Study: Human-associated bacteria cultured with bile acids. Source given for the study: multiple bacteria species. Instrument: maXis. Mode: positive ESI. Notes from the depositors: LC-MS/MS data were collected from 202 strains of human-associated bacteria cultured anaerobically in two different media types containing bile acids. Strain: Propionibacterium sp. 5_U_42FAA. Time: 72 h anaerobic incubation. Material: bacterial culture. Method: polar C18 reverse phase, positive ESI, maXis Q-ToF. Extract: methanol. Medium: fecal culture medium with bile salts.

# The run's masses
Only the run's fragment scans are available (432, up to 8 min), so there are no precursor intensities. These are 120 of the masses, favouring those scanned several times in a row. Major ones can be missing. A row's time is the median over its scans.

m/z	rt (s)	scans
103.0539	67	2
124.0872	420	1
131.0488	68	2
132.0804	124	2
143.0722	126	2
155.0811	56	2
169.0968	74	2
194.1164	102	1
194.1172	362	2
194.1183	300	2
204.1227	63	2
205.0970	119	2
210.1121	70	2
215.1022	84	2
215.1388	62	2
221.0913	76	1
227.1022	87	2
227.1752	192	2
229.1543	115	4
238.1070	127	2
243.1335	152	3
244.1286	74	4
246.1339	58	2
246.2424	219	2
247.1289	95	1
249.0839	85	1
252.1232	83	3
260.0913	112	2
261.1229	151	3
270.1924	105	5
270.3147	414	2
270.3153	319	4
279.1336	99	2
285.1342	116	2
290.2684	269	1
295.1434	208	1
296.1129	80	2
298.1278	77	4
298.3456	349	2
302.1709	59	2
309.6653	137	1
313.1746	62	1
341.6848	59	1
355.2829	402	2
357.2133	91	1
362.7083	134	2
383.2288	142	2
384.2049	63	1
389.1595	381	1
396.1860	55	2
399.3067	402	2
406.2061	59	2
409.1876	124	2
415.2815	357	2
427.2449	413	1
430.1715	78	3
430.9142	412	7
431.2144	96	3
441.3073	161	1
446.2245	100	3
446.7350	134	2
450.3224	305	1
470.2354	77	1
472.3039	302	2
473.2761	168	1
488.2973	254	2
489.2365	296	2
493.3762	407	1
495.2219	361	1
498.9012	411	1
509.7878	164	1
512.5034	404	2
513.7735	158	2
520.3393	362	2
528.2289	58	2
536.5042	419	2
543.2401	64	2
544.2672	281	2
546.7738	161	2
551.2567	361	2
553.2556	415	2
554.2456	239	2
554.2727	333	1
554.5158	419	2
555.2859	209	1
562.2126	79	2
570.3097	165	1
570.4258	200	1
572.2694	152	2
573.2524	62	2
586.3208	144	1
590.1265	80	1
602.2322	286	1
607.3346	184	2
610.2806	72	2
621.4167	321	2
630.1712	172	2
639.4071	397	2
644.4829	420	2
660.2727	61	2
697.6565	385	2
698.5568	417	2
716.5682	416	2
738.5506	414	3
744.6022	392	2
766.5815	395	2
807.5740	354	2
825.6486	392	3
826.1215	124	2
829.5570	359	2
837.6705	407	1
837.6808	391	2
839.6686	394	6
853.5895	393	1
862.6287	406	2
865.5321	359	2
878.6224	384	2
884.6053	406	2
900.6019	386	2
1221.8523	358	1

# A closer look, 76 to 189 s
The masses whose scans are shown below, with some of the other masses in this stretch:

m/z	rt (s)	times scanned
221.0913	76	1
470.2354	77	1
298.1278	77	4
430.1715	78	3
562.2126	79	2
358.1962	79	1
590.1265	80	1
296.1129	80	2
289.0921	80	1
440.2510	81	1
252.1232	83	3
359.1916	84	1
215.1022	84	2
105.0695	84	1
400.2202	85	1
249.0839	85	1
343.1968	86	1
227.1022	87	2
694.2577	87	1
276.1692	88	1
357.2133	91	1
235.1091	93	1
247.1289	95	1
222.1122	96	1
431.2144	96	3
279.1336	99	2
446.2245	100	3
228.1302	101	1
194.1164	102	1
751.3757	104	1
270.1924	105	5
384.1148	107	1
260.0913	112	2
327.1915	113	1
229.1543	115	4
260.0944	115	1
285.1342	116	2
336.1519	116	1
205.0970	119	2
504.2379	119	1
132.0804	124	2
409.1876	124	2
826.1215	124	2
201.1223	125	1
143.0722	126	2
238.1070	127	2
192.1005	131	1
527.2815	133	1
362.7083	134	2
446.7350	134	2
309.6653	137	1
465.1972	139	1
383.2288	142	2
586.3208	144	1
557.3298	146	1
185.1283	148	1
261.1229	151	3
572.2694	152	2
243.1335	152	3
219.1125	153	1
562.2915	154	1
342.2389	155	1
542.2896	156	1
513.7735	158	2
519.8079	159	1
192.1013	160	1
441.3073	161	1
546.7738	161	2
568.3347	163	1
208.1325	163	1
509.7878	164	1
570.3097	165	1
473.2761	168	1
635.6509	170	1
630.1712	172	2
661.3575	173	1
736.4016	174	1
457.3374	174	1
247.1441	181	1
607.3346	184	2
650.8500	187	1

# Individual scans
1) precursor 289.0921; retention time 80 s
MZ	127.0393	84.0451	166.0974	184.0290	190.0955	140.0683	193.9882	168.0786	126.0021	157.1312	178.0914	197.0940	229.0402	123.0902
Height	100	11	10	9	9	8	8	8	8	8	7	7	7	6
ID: Neutral losses: C6H10O5 to 127.0393. Ion formula probably C12H17O8+. (p = 0.89)

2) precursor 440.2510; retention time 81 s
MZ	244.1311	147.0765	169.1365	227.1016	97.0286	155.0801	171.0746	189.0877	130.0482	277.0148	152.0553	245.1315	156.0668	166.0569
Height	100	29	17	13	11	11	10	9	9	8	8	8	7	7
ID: Likely formula C20H33N5O6 ([M+H]+, ion C20H34N5O6+). This scan alone may not settle the call. (p = 0.89).
Ranked candidates for C20H33N5O6 [M+H]+:
- CC(C)C(NC(=O)C1CCCN1)C(=O)N1CCCC1C(=O)NC(CCC(N)=O)C(=O)O (in silico), p=0.19
- something else, p=0.81

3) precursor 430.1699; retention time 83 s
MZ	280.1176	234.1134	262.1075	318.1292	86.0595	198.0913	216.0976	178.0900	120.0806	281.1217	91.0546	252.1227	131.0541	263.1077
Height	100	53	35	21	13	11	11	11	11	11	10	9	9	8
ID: Likely formula C19H27NO10 ([M+H]+, ion C19H28NO10+). (p = 0.90)

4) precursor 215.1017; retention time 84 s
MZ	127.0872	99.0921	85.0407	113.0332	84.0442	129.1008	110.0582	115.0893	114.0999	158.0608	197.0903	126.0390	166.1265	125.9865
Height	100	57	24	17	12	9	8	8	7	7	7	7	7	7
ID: Likely formula C9H14N2O4 ([M+H]+, ion C9H15N2O4+). (p = 0.89). Class: Carboxylic acids and derivatives. This scan alone may not settle the call.
Ranked candidates for C9H14N2O4 [M+H]+:
- Cairomycin A, CC(C)C1NC(=O)C(CC(=O)O)NC1=O, p=0.15
- something else, p=0.85

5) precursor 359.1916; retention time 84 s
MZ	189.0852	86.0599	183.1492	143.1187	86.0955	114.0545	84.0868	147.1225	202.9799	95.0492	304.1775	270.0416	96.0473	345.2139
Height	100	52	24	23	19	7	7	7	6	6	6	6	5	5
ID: Ion formula probably C15H27N4O6+. This scan alone may not settle the call.

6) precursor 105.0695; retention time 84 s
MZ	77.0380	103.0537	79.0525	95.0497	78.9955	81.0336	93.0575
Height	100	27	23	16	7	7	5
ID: Neutral losses: C2H4 to 77.0380. Likely formula C8H10O ([M+H-H2O]+, ion C8H9+). This scan alone may not settle the call. (p = 0.85).
Ranked candidates for C8H10O [M+H-H2O]+:
- 2-Phenylethanol, OCCc1ccccc1, p=0.33
- 1-Phenylethanol, CC(O)c1ccccc1, p=0.06
- 4-Methylbenzyl alcohol, Cc1ccc(CO)cc1, p=0.03
- something else, p=0.58

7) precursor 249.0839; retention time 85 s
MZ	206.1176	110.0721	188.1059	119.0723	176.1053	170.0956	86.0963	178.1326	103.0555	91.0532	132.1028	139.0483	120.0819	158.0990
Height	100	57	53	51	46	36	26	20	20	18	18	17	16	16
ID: Ion formula probably C10H14N2NaO4+. This scan alone may not settle the call.

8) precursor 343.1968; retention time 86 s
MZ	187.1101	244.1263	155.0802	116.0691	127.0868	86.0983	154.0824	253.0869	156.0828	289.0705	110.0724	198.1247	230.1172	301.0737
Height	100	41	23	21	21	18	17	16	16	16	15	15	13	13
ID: Ion formula probably C15H27N4O5+. This scan alone may not settle the call. (p = 0.54)

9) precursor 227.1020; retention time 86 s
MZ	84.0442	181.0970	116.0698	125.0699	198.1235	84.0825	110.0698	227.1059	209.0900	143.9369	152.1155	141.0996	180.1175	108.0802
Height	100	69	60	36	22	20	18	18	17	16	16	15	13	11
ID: Neutral losses: H2O to 209.0900, CH2O2 to 181.0970. Likely formula C10H14N2O4 ([M+H]+, ion C10H15N2O4+). (p = 0.74) Class: Carboxylic acids and derivatives.

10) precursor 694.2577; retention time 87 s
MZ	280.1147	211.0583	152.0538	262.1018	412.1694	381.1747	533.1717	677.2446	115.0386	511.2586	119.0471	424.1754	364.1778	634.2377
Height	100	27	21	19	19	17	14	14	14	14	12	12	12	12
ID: Ion formula probably C29H44NO18+. This scan alone may not settle the call. (p = 0.78)

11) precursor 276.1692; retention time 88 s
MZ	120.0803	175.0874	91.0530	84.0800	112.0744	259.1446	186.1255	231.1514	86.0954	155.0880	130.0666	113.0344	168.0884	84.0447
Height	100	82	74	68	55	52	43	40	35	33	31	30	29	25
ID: Ion formula probably C15H22N3O2+. This scan alone may not settle the call.

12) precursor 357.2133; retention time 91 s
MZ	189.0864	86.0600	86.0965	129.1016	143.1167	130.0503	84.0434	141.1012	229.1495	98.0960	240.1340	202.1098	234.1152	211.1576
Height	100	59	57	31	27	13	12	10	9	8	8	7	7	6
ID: Ion formula probably C16H29N4O5+. (p = 0.80)

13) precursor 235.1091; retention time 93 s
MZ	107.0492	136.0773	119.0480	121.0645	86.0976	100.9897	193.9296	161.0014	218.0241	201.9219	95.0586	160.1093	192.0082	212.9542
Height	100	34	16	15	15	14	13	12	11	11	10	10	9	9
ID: Likely formula C12H14N2O3 ([M+H]+, ion C12H15N2O3+). This scan alone may not settle the call. (p = 0.77).
Ranked candidates for C12H14N2O3 [M+H]+:
- cyclo(L-Tyr-Ala), CC1NC(=O)C(Cc2ccc(O)cc2)NC1=O, p=0.36
- something else, p=0.64

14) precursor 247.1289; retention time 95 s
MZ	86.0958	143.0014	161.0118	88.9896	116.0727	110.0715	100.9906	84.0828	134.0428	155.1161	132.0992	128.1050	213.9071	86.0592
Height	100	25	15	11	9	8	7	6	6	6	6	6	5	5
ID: Ion formula probably C10H19N2O5+. (p = 0.55). Class: Carboxylic acids and derivatives.
Ranked candidates for C10H18N2O5 [M+H]+:
- Leu-Asp, CC(C)CC(N)C(=O)NC(CC(=O)O)C(=O)O, p=0.05
- Ile-Asp, CCC(C)C(N)C(=O)NC(CC(=O)O)C(=O)O, p=0.05
- aspartylleucine, CC(C)CC(NC(=O)C(N)CC(=O)O)C(=O)O, p=0.03
- something else, p=0.87

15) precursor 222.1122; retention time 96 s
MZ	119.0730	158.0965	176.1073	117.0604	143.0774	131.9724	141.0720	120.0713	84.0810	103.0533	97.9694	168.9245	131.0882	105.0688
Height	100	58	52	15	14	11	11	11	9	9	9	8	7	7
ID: Neutral losses: CH2O2 to 176.1073, CH2O2 + H2O to 158.0965. Likely formula C12H15NO3 ([M+H]+, ion C12H16NO3+). (p = 0.82).
Ranked candidates for C12H15NO3 [M+H]+:
- 2-(2,6-diethylanilino)-2-oxoacetic acid, CCc1cccc(CC)c1NC(=O)C(=O)O, p=0.22
- something else, p=0.78

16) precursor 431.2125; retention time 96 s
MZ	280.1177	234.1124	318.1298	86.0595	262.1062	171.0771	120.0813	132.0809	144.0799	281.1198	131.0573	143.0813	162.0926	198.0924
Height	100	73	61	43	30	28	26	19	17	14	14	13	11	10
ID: Low-mass fragments fit 144.0799 C10H10N+, 132.0809 C9H10N+, 120.0813 C8H10N+, 86.0595 C4H8NO+. Possible markers: 120.0813 (phenylalanine immonium).

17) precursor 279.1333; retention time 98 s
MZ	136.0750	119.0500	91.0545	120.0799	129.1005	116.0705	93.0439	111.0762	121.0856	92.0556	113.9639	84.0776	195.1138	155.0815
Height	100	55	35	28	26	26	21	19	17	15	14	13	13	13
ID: Composition C14H19N2O4+; not identified further. This scan alone may not settle the call.

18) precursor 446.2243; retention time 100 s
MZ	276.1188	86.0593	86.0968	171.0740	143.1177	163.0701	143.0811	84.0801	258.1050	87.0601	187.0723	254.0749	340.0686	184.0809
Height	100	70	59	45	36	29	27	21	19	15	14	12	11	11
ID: Likely formula C18H31N5O8 ([M+H]+, ion C18H32N5O8+). This scan alone may not settle the call. (p = 0.91).
Ranked candidates for C18H31N5O8 [M+H]+:
- CC(C)CC(NC(=O)CN)C(=O)N1CC(O)CC1C(=O)NCC(=O)NC(CO)C(=O)O (in silico), p=0.07
- CCC(C)C(NC(=O)CN)C(=O)N1CC(O)CC1C(=O)NCC(=O)NC(CO)C(=O)O (in silico), p=0.03
- something else, p=0.90

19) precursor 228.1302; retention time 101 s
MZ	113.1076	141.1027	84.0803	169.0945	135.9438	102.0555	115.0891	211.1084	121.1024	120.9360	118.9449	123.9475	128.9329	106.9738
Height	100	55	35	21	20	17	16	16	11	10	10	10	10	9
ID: Low-mass fragments fit 113.1076 C6H13N2+, 84.0803 C5H10N+. Possible markers: 84.0803 (lysine or pipecolate immonium).

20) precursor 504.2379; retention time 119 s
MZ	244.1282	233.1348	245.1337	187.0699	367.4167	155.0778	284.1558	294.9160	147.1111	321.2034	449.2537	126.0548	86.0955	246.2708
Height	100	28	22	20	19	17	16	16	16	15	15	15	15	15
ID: Low-mass fragments fit 126.0548 C6H8NO2+, 86.0955 C5H12N+.

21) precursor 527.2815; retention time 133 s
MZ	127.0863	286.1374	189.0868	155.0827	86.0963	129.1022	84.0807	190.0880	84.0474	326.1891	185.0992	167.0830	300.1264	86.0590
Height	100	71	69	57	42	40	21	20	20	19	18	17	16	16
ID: Low-mass fragments fit 129.1022 C6H13N2O+, 86.0963 C5H12N+, 86.0590 C4H8NO+, 84.0807 C5H10N+. Possible markers: 86.0963 (leucine or isoleucine immonium), 84.0807 (lysine or pipecolate immonium).

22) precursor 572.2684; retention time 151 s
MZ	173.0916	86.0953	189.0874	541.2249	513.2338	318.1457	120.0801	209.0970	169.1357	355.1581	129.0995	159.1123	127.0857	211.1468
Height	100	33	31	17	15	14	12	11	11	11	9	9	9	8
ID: Neutral losses: CH5N to 541.2249. Low-mass fragments fit 173.0916 C7H13N2O3+, 120.0801 C8H10N+, 86.0953 C5H12N+. Possible markers: 86.0953 (leucine or isoleucine immonium).

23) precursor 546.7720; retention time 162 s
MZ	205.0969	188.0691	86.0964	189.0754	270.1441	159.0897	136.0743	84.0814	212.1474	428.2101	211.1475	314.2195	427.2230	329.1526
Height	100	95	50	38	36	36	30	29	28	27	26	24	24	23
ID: Low-mass fragments fit 86.0964 C5H12N+, 84.0814 C5H10N+. Possible markers: 86.0964 (leucine or isoleucine immonium), 84.0814 (lysine or pipecolate immonium).

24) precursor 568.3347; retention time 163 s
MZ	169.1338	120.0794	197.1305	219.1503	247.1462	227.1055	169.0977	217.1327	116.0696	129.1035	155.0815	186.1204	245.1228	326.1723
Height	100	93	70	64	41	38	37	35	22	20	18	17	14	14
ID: Low-mass fragments fit 169.1338 C9H17N2O+, 116.0696 C5H10NO2+.

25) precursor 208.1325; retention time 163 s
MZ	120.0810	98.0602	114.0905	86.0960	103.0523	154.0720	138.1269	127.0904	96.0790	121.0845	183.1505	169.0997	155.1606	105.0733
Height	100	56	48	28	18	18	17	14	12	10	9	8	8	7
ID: Composition C12H18NO2+; not identified further. This scan alone may not settle the call. (p = 0.97)

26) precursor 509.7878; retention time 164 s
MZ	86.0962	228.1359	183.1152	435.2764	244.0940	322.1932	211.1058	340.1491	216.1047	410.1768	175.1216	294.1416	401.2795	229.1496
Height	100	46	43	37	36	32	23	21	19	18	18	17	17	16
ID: Low-mass fragments fit 86.0962 C5H12N+. Possible markers: 86.0962 (leucine or isoleucine immonium).

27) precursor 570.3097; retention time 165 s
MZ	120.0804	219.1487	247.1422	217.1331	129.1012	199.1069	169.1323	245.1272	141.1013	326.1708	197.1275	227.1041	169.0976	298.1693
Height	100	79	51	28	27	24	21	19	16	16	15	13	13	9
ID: Low-mass fragments fit 120.0804 C8H10N+. Possible markers: 120.0804 (phenylalanine immonium).

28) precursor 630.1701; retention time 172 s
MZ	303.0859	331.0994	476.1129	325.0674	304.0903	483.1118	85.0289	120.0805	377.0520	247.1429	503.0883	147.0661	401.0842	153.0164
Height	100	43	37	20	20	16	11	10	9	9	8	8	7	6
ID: Low-mass fragments fit 120.0805 C8H10N+, 85.0289 C4H5O2+.

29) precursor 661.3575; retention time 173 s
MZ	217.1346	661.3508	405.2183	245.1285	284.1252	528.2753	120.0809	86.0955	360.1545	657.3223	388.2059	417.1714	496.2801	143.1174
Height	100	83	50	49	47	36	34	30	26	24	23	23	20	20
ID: Low-mass fragments fit 120.0809 C8H10N+, 86.0955 C5H12N+. Possible markers: 120.0809 (phenylalanine immonium), 86.0955 (leucine or isoleucine immonium).

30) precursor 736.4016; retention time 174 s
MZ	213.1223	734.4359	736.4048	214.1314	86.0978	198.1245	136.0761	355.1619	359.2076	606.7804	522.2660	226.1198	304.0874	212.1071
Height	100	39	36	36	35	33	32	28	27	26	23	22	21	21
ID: Low-mass fragments fit 136.0761 C8H10NO+. Possible markers: 136.0761 (tyrosine immonium).

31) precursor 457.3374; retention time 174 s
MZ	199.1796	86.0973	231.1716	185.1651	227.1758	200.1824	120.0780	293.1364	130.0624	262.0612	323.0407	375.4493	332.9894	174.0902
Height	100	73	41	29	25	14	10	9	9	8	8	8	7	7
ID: Ion formula probably C23H45N4O5+. (p = 0.56)

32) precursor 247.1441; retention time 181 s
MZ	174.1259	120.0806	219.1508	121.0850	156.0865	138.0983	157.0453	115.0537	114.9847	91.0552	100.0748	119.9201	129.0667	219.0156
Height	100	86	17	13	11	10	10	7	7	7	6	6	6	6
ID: Composition C14H19N2O2+; not identified further. Some main peaks are unassigned, so the spectrum may be mixed.

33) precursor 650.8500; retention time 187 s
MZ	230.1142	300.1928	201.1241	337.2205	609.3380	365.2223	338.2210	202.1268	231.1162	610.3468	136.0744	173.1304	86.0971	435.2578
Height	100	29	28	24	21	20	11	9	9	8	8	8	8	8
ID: Low-mass fragments fit 86.0971 C5H12N+.

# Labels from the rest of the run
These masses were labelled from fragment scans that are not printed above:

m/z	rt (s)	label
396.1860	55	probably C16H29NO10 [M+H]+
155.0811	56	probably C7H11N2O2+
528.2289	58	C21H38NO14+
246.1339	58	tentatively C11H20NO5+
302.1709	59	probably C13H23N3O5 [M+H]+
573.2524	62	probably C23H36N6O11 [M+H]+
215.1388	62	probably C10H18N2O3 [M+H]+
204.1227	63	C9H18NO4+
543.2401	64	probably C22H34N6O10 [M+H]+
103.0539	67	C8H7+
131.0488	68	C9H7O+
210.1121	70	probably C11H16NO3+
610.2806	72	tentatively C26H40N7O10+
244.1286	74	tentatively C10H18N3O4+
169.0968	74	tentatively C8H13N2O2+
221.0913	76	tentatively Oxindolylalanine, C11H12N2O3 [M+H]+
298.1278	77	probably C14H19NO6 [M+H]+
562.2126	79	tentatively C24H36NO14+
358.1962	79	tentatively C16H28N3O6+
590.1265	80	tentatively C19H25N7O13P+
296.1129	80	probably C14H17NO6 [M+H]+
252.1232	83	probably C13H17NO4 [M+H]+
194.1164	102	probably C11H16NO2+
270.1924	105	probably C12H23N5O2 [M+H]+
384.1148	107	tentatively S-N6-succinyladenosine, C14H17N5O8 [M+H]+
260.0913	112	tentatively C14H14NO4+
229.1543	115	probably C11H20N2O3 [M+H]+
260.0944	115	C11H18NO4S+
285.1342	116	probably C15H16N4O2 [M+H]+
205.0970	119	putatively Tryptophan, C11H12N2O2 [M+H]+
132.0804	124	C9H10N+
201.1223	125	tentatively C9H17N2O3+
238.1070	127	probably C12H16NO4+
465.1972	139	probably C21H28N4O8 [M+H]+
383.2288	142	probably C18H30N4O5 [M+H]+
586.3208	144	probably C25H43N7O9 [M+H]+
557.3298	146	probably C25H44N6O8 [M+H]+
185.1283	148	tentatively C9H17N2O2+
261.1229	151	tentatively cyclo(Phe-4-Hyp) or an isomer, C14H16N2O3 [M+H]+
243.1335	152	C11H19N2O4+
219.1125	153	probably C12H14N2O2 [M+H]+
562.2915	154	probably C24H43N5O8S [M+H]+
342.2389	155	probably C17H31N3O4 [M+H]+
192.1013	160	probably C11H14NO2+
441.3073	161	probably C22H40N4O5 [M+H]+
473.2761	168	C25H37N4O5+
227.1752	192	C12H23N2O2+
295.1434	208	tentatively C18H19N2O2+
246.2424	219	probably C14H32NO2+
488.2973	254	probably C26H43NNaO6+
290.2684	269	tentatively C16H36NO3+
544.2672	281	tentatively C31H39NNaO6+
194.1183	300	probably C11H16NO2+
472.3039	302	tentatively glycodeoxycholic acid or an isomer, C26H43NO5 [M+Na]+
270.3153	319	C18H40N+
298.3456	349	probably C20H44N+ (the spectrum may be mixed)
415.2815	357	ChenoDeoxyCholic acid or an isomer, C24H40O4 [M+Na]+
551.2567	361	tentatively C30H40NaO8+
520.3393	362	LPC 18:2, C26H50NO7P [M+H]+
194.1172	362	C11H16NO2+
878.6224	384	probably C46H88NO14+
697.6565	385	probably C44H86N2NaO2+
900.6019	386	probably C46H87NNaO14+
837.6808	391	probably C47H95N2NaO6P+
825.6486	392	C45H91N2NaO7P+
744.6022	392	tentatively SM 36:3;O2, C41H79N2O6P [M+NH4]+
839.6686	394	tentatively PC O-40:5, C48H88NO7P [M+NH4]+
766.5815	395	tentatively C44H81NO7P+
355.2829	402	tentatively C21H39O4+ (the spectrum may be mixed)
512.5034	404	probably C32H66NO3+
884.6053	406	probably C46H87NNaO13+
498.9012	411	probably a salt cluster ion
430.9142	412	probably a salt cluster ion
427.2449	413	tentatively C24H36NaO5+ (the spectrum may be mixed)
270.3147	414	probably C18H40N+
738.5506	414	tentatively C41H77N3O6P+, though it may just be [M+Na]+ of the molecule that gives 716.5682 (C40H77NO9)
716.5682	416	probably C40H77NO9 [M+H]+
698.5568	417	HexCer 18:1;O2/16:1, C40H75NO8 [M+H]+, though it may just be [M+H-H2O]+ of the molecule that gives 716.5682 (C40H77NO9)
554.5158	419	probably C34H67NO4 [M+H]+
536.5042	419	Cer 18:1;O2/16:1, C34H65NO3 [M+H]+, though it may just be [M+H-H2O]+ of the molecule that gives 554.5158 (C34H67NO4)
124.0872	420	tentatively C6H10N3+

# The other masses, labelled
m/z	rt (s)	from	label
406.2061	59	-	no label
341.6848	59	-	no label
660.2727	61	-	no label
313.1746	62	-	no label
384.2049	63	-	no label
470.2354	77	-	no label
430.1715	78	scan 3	probably C19H27NO10 [M+H]+
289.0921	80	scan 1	tentatively C12H17O8+
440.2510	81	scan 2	probably C20H33N5O6 [M+H]+
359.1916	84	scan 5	tentatively C15H27N4O6+
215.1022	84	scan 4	probably C9H14N2O4 [M+H]+
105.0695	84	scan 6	probably C8H10O [M+H-H2O]+
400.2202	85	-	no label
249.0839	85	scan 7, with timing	probably [M+Na]+ of the molecule that gives 227.1022 (C10H14N2O4)
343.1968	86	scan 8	tentatively C15H27N4O5+
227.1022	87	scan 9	probably C10H14N2O4 [M+H]+
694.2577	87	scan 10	tentatively C29H44NO18+
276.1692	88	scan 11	tentatively C15H22N3O2+
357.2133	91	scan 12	tentatively C16H29N4O5+
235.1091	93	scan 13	probably C12H14N2O3 [M+H]+
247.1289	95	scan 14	tentatively C10H19N2O5+
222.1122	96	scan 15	probably C12H15NO3 [M+H]+
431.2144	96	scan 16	no label
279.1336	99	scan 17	probably C14H19N2O4+
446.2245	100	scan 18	probably C18H31N5O8 [M+H]+
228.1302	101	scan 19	no label
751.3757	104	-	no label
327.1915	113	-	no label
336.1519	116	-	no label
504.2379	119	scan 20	no label
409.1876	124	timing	probably [2M+H]+ of the molecule that gives 205.0970 (putatively Tryptophan)
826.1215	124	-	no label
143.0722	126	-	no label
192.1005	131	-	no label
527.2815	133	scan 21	no label
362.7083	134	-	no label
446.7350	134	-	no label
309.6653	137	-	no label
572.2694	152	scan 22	no label
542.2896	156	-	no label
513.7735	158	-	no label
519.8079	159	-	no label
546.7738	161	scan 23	no label
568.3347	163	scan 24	no label
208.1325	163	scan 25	probably C12H18NO2+
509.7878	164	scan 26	no label
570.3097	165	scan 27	no label
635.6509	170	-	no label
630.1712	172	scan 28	no label
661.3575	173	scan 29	no label
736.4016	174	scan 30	no label
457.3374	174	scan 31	tentatively C23H45N4O5+
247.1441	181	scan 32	probably C14H19N2O2+ (the spectrum may be mixed)
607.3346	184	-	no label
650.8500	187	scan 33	no label
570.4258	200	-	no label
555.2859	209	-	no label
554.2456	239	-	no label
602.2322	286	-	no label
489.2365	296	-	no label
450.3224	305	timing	probably [M+H]+ of the molecule that gives 472.3039 (tentatively glycodeoxycholic acid or an isomer)
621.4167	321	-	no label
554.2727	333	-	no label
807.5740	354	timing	probably [2M+Na]+ of the molecule that gives 415.2815 (ChenoDeoxyCholic acid or an isomer)
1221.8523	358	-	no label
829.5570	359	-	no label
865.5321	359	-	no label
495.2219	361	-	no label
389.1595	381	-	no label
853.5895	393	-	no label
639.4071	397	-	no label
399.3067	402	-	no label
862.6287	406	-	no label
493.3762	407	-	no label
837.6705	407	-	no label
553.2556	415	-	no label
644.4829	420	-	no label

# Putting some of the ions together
- At 87 s, 2 masses probably come from one molecule, C10H14N2O4: 227.1022 [M+H]+ and 249.0839 [M+Na]+.
- At 119 s, 2 masses probably come from one molecule, putatively Tryptophan (C11H12N2O2): 205.0970 [M+H]+ and 409.1876 [2M+H]+.
- At 302 s, 2 masses probably come from one molecule, tentatively glycodeoxycholic acid or an isomer (C26H43NO5): 472.3039 [M+Na]+ and 450.3224 [M+H]+.
- At 357 s, 2 masses probably come from one molecule, ChenoDeoxyCholic acid or an isomer (C24H40O4): 415.2815 [M+Na]+ and 807.5740 [2M+Na]+.